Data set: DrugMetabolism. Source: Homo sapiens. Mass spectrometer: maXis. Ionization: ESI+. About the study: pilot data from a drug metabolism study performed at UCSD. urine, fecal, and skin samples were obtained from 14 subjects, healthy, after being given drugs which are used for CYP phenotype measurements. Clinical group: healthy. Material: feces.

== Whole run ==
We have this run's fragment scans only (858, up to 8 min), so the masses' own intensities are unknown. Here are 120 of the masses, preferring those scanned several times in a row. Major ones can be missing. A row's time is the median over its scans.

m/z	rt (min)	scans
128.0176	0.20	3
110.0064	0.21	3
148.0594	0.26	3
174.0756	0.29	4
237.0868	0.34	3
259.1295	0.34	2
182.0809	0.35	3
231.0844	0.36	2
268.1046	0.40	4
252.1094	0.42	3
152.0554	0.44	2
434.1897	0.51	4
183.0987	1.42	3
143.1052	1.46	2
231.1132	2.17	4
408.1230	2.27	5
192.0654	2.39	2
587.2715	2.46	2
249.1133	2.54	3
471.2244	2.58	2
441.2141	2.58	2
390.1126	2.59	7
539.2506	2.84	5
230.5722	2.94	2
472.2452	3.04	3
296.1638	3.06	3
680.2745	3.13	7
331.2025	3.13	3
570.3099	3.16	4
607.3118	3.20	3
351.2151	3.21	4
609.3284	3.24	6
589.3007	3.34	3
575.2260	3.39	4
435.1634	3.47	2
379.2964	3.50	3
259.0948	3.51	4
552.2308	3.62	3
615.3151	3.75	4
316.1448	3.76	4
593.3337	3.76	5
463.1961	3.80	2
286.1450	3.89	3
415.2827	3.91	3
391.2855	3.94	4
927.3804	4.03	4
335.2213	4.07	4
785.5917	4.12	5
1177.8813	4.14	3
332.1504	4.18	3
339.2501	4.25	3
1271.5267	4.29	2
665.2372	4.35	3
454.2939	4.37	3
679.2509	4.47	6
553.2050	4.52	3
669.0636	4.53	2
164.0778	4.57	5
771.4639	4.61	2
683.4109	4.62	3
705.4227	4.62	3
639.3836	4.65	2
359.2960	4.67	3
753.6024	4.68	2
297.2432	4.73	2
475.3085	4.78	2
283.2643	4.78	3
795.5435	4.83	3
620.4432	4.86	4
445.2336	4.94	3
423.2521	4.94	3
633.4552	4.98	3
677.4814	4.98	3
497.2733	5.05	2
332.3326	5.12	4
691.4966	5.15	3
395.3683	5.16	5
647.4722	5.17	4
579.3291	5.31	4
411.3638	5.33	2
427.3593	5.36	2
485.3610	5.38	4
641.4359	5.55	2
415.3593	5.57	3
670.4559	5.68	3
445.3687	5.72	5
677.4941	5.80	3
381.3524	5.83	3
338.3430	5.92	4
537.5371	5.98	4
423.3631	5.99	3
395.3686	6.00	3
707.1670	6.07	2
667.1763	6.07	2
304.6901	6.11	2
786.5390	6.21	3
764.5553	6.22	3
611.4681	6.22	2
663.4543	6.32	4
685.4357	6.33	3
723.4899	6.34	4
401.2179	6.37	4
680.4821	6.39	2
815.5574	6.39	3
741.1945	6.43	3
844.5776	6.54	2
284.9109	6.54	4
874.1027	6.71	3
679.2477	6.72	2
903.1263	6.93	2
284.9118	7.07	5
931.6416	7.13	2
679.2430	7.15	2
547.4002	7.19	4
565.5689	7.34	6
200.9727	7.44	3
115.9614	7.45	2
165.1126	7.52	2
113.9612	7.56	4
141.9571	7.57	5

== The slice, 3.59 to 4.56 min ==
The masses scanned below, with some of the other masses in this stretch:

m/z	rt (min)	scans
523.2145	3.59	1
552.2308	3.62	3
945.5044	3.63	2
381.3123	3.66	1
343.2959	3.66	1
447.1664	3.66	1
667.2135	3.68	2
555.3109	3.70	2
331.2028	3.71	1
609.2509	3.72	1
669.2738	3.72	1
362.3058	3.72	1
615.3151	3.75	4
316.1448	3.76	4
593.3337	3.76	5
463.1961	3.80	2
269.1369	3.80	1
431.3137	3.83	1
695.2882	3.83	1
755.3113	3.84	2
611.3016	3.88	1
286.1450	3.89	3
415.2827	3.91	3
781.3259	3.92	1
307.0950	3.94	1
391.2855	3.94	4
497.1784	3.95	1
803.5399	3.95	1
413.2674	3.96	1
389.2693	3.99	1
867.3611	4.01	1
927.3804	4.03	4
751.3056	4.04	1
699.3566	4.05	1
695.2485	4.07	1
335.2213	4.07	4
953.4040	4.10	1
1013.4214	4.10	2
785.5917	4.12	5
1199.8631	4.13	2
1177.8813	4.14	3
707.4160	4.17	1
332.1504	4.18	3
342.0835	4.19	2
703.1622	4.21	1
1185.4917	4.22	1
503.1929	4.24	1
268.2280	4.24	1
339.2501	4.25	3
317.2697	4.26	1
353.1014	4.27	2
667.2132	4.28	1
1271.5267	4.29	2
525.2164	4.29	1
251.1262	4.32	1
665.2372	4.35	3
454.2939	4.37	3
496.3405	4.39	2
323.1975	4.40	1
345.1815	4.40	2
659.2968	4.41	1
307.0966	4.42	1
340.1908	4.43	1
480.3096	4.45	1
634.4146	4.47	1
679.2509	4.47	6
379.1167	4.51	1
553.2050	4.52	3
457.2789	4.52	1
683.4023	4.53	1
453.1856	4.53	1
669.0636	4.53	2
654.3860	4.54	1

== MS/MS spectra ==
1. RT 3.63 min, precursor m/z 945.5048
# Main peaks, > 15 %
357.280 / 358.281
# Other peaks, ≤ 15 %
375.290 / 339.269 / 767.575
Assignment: Ion formula C48H81O14S2+; adduct and structure open. Class: Steroids and steroid derivatives.
Structure candidates for C24H40O7S [2M+H]+, most likely first:
Ursodeoxycholic acid 3-sulfate, CC(CCC(=O)O)C1CCC2C3C(O)CC4CC(OS(=O)(=O)O)CCC4(C)C3CCC12C, p=0.13
CC(CCC(=O)O)C1CCC2C3CCC4CC(OS(=O)(=O)O)CCC4(C)C3CC(O)C12C, p=0.12
deoxycholic acid 12-sulfate, CC(CCC(=O)O)C1CCC2C3CCC4CC(O)CCC4(C)C3CC(OS(=O)(=O)O)C12C, p=0.06
Chenodeoxycholic acid sulfate, CC(CCC(=O)O)C1CCC2C3C(OS(=O)(=O)O)CC4CC(O)CCC4(C)C3CCC12C, p=0.04
other, p=0.65

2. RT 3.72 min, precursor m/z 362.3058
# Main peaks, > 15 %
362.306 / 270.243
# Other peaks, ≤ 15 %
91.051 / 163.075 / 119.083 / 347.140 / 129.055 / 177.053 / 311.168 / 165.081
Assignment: Tentative composition C23H40NO2+.

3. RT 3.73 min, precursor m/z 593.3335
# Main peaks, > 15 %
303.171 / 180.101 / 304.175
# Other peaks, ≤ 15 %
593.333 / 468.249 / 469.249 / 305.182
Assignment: Ion C33H45N4O6+, likely [M+H]+ of C33H44N4O6; structure open. Class: Tetrapyrroles and derivatives.
Structure candidates for C33H44N4O6 [M+H]+, most likely first:
Urobilinogen, CCC1=C(C)C(Cc2[nH]c(Cc3[nH]c(CC4NC(=O)C(C)=C4CC)c(C)c3CCC(=O)O)c(CCC(=O)O)c2C)NC1=O, p=0.47
CCC1=C(C)C(Cc2[nH]c(Cc3[nH]c(CC4NC(=O)C(CC)=C4C)c(C)c3CCC(=O)O)c(CCC(=O)O)c2C)NC1=O, p=0.14
other, p=0.39

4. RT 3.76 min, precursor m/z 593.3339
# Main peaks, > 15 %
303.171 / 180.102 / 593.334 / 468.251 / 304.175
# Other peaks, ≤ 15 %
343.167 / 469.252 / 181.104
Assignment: Ion C33H45N4O6+, likely [M+H]+ of C33H44N4O6; structure open. Class: Tetrapyrroles and derivatives.
Structure candidates for C33H44N4O6 [M+H]+, most likely first:
Urobilinogen, CCC1=C(C)C(Cc2[nH]c(Cc3[nH]c(CC4NC(=O)C(C)=C4CC)c(C)c3CCC(=O)O)c(CCC(=O)O)c2C)NC1=O, p=0.47
CCC1=C(C)C(Cc2[nH]c(Cc3[nH]c(CC4NC(=O)C(CC)=C4C)c(C)c3CCC(=O)O)c(CCC(=O)O)c2C)NC1=O, p=0.14
other, p=0.39

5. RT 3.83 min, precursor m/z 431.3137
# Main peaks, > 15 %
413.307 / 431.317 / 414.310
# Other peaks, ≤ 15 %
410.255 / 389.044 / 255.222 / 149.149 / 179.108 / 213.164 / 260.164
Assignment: Tentative composition C27H43O4+. This scan alone may not settle the call.

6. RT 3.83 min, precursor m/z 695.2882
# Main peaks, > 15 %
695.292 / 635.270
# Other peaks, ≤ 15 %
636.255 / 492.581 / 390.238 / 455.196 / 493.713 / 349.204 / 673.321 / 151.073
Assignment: Tentative composition C32H48NaO15+. This scan alone may not settle the call.

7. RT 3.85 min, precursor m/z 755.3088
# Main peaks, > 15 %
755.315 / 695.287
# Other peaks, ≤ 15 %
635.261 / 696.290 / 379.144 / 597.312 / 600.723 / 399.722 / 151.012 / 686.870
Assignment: Neutral losses: C2H4O2 to 695.287. Tentative composition C34H52NaO17+. This scan alone may not settle the call.

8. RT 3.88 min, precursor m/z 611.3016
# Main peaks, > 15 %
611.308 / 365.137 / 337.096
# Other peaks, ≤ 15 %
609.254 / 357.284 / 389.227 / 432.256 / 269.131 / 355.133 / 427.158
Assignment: Ion formula C29H48NaO12+; adduct and structure open. Another ion of the same compound would help confirm this.

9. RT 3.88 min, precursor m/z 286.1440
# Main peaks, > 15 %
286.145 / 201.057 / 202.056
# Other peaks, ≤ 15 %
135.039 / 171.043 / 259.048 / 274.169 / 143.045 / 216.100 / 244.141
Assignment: Ion formula C17H20NO3+; adduct and structure open. This scan alone may not settle the call.

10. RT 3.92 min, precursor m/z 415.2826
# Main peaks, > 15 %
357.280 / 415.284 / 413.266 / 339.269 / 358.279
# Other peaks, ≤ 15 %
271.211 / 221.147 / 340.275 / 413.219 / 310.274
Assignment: Tentative composition C24H40NaO4+. Class: Steroids and steroid derivatives.

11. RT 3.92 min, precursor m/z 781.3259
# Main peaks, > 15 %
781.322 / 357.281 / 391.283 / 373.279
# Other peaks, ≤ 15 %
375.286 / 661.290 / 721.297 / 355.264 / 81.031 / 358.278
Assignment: Neutral losses: C2H4O2 to 721.297. Tentative composition C36H54NaO17+. This scan alone may not settle the call.

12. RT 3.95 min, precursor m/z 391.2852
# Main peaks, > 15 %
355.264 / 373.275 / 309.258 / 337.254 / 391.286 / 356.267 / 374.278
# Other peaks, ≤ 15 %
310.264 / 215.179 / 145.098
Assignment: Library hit: 12-Ketolithocholic acid; C24H38O4; [M+H]+; CC(CCC(=O)O)C1CCC2C3CCC4CC(O)CCC4(C)C3CC(=O)C12C. A positional isomer or stereoisomer could give the same spectrum. Class: Lipids and lipid-like molecules / Steroids and steroid derivatives.

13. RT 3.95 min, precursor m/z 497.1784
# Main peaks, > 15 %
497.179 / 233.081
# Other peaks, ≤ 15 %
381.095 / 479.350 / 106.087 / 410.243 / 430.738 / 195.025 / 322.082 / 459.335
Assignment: Ion C25H30NaO9+, likely [M+Na]+ of C25H30O9; structure open. Class: Benzene and substituted derivatives. This scan alone may not settle the call.

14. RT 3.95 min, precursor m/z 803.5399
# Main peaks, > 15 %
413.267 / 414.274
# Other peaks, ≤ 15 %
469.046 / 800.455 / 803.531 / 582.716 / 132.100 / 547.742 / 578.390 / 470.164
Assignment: Elutes with scan 12, and together they fit one molecule, C24H38O4, as [M+H]+ there and [2M+Na]+ here. That would make the ion C48H76NaO8+.

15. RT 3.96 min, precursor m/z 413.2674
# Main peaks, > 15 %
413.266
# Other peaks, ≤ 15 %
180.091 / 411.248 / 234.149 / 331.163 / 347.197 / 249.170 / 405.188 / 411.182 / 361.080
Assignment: Comes out with scan 12, and together they fit one molecule, C24H38O4, as [M+H]+ there and [M+Na]+ here. The ion is then C24H38NaO4+.

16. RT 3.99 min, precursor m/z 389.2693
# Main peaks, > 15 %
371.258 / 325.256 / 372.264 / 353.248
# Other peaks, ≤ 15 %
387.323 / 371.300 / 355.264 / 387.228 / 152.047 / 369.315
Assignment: Neutral losses: H2O to 371.258, 2 H2O to 353.248. Ion C24H37O4+, likely [M+H]+ of C24H36O4; structure open.
Structure candidates for C24H36O4 [M+H]+, most likely first:
3,12-Diketocholanic acid, CC(CCC(=O)O)C1CCC2C3CCC4CC(=O)CCC4(C)C3CC(=O)C12C, p=0.10
other, p=0.90

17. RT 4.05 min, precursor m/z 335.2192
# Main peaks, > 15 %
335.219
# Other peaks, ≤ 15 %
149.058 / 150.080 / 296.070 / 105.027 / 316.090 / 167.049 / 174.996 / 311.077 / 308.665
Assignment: Tentative composition C18H32NaO4+. This scan alone may not settle the call.

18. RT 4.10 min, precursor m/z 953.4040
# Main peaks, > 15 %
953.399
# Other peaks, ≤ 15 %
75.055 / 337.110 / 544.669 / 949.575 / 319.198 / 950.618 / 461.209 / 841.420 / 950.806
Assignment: Tentative composition C44H66NaO21+. This scan alone may not settle the call.

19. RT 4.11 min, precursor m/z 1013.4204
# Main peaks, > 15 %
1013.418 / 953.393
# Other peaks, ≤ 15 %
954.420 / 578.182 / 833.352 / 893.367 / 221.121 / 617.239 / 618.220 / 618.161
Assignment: Neutral losses: C2H4O2 to 953.393, C6H12O6 to 833.352. Tentative composition C46H70NaO23+. This scan alone may not settle the call.

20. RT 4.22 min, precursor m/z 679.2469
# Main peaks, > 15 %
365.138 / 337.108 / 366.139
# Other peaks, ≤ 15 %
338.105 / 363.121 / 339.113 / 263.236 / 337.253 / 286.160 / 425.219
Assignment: Ranked ion formulas (unconfirmed): C29H43O18+ 0.23. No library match.

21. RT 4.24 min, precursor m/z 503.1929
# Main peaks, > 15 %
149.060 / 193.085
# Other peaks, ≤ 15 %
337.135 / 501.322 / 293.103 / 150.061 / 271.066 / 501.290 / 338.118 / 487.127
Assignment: Ion C26H31O10+, likely [M+H]+ of C26H30O10; structure open. This scan alone may not settle the call.
Structure candidates for C26H30O10 [M+H]+, most likely first:
O=C(CCC(=O)OCCOCCOC(=O)c1ccccc1)OCCOCCOC(=O)c1ccccc1 (in silico), p=0.20
other, p=0.80

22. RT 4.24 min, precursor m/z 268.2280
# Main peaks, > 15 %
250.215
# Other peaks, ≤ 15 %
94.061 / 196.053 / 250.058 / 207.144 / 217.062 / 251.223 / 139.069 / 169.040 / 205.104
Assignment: Neutral losses: H2O to 250.215. Tentative composition C16H30NO2+.

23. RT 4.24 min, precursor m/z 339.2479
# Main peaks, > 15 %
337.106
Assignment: Tentative composition C18H36NaO4+. This scan alone may not settle the call. Much of the strong signal is not assigned to this ion.

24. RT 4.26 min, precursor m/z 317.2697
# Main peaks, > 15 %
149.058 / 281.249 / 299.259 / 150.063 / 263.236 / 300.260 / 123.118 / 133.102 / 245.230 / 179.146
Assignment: Neutral losses: H2O to 299.259, 2 H2O to 281.249, 3 H2O to 263.236. Ion C18H37O4+, likely [M+H]+ of C18H36O4; structure open. Much of the strong signal is not assigned to this ion.

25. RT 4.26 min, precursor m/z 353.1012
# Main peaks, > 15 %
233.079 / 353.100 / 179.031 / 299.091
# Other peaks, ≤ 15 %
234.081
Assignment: Ion C18H18NaO6+, likely [M+Na]+ of C18H18O6; structure open. This scan alone may not settle the call.
Structure candidates for C18H18O6 [M+Na]+, most likely first:
O=C(OCCOCCOC(=O)c1ccccc1O)c1ccccc1 (in silico), p=0.18
other, p=0.82

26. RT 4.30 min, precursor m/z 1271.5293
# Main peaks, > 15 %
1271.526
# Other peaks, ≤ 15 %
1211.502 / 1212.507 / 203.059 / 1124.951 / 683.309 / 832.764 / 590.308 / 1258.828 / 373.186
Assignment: Neutral losses: C2H4O2 to 1211.502. No formula scored well. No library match.

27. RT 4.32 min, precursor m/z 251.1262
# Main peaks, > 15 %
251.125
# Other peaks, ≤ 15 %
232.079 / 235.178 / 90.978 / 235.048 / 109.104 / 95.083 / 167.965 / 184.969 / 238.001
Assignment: Tentative composition C12H20NaO4+. This scan alone may not settle the call.

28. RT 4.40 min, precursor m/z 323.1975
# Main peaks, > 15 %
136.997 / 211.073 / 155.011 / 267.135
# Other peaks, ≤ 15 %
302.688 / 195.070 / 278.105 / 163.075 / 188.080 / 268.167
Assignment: Neutral losses: C4H8 to 267.135. Tentative composition C15H32O5P+. This scan alone may not settle the call. Much of the strong signal is not assigned to this ion.

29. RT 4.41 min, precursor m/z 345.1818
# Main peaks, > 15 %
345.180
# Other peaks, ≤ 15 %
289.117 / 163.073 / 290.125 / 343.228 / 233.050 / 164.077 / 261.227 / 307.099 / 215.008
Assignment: Neutral losses: C4H8 to 289.117. Tentative composition C19H25N2O4+. This scan alone may not settle the call.

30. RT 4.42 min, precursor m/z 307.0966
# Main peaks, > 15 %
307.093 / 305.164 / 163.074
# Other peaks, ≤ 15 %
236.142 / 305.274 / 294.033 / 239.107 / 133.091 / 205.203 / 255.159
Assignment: Tentative composition C17H16NaO4+. This scan alone may not settle the call.

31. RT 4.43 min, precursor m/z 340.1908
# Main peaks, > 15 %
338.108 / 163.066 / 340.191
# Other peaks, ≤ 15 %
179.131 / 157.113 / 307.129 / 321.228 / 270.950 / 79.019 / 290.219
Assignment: Tentative composition C21H26NO3+. This scan alone may not settle the call. Much of the strong signal is not assigned to this ion.

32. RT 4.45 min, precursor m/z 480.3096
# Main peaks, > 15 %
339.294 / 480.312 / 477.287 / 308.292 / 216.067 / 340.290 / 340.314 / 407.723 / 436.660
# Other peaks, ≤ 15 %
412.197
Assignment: Tentative composition C23H47NO7P+.

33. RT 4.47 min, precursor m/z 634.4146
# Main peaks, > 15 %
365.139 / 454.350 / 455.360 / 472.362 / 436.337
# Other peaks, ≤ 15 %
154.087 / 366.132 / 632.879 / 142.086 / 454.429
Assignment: Neutral losses: C6H10O5 to 472.362, C6H12O6 to 454.350. No formula scored well. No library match.

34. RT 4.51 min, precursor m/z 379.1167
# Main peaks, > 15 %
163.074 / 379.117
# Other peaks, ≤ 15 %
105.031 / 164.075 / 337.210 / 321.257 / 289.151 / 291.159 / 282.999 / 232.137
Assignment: Tentative composition C20H20NaO6+. This scan alone may not settle the call.

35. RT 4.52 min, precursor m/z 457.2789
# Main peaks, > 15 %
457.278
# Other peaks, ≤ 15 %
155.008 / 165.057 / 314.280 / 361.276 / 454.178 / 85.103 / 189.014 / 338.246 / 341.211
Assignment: Tentative composition C22H42NaO8+. Another ion of the same compound would help confirm this.

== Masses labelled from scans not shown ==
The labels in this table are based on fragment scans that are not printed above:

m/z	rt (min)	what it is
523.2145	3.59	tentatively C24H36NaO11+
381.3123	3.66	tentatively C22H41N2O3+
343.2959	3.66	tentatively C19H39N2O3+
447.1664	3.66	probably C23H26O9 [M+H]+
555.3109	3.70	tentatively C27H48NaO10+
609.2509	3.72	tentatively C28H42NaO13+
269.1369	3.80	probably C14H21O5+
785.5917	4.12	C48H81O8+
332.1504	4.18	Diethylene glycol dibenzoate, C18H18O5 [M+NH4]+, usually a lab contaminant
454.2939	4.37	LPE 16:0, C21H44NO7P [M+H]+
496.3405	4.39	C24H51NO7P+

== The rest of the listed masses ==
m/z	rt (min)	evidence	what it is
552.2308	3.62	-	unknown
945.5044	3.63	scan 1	C48H81O14S2+
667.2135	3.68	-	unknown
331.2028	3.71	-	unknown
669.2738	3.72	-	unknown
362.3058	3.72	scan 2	tentatively C23H40NO2+
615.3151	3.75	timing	probably [M+Na]+ of the molecule that gives 593.3337 (C33H44N4O6)
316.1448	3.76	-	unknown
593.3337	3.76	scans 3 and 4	probably C33H44N4O6 [M+H]+
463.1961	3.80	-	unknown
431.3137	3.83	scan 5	tentatively C27H43O4+
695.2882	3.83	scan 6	tentatively C32H48NaO15+
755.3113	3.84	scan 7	tentatively C34H52NaO17+
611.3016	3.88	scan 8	probably C29H48NaO12+
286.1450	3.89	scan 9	probably C17H20NO3+
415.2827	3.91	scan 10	tentatively C24H40NaO4+
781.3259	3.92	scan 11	tentatively C36H54NaO17+
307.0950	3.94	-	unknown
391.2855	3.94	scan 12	putatively 12-Ketolithocholic acid, C24H38O4 [M+H]+
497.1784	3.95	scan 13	probably C25H30O9 [M+Na]+
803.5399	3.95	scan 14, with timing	probably [2M+Na]+ of the molecule that gives 391.2855 (putatively 12-Ketolithocholic acid)
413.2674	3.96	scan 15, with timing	probably [M+Na]+ of the molecule that gives 391.2855 (putatively 12-Ketolithocholic acid)
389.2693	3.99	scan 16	probably C24H36O4 [M+H]+
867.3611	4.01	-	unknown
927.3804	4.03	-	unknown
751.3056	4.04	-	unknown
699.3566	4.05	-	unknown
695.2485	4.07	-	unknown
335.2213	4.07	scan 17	tentatively C18H32NaO4+
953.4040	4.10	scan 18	tentatively C44H66NaO21+
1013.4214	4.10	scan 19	tentatively C46H70NaO23+
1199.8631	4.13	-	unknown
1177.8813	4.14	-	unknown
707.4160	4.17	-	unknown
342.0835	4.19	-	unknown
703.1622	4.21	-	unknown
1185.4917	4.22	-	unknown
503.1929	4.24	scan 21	probably C26H30O10 [M+H]+
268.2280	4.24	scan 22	tentatively C16H30NO2+
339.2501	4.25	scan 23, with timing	probably [M+Na]+ of the molecule that gives 317.2697 (C18H36O4)
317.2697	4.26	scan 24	probably C18H36O4 [M+H]+ (the spectrum may be mixed)
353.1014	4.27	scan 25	probably C18H18O6 [M+Na]+
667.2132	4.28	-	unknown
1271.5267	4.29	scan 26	unknown
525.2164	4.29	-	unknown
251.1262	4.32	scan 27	tentatively C12H20NaO4+
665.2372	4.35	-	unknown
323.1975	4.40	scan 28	tentatively C15H32O5P+ (the spectrum may be mixed)
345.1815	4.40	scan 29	tentatively C19H25N2O4+
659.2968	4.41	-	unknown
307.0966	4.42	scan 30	tentatively C17H16NaO4+
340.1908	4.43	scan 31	tentatively C21H26NO3+ (the spectrum may be mixed)
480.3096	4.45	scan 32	tentatively C23H47NO7P+
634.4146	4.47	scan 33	unknown
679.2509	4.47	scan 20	unknown
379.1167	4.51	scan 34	tentatively C20H20NaO6+
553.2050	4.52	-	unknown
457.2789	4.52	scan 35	tentatively C22H42NaO8+
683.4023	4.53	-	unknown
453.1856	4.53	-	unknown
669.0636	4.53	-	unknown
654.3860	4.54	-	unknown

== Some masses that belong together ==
- At 3.76 min, 2 masses probably come from one molecule, C33H44N4O6: 593.3337 [M+H]+ and 615.3151 [M+Na]+.
- At 3.94 min, 3 masses probably come from one molecule, putatively 12-Ketolithocholic acid (C24H38O4): 391.2855 [M+H]+, 413.2674 [M+Na]+ and 803.5399 [2M+Na]+.
- At 4.26 min, 2 masses probably come from one molecule, C18H36O4: 317.2697 [M+H]+ and 339.2501 [M+Na]+.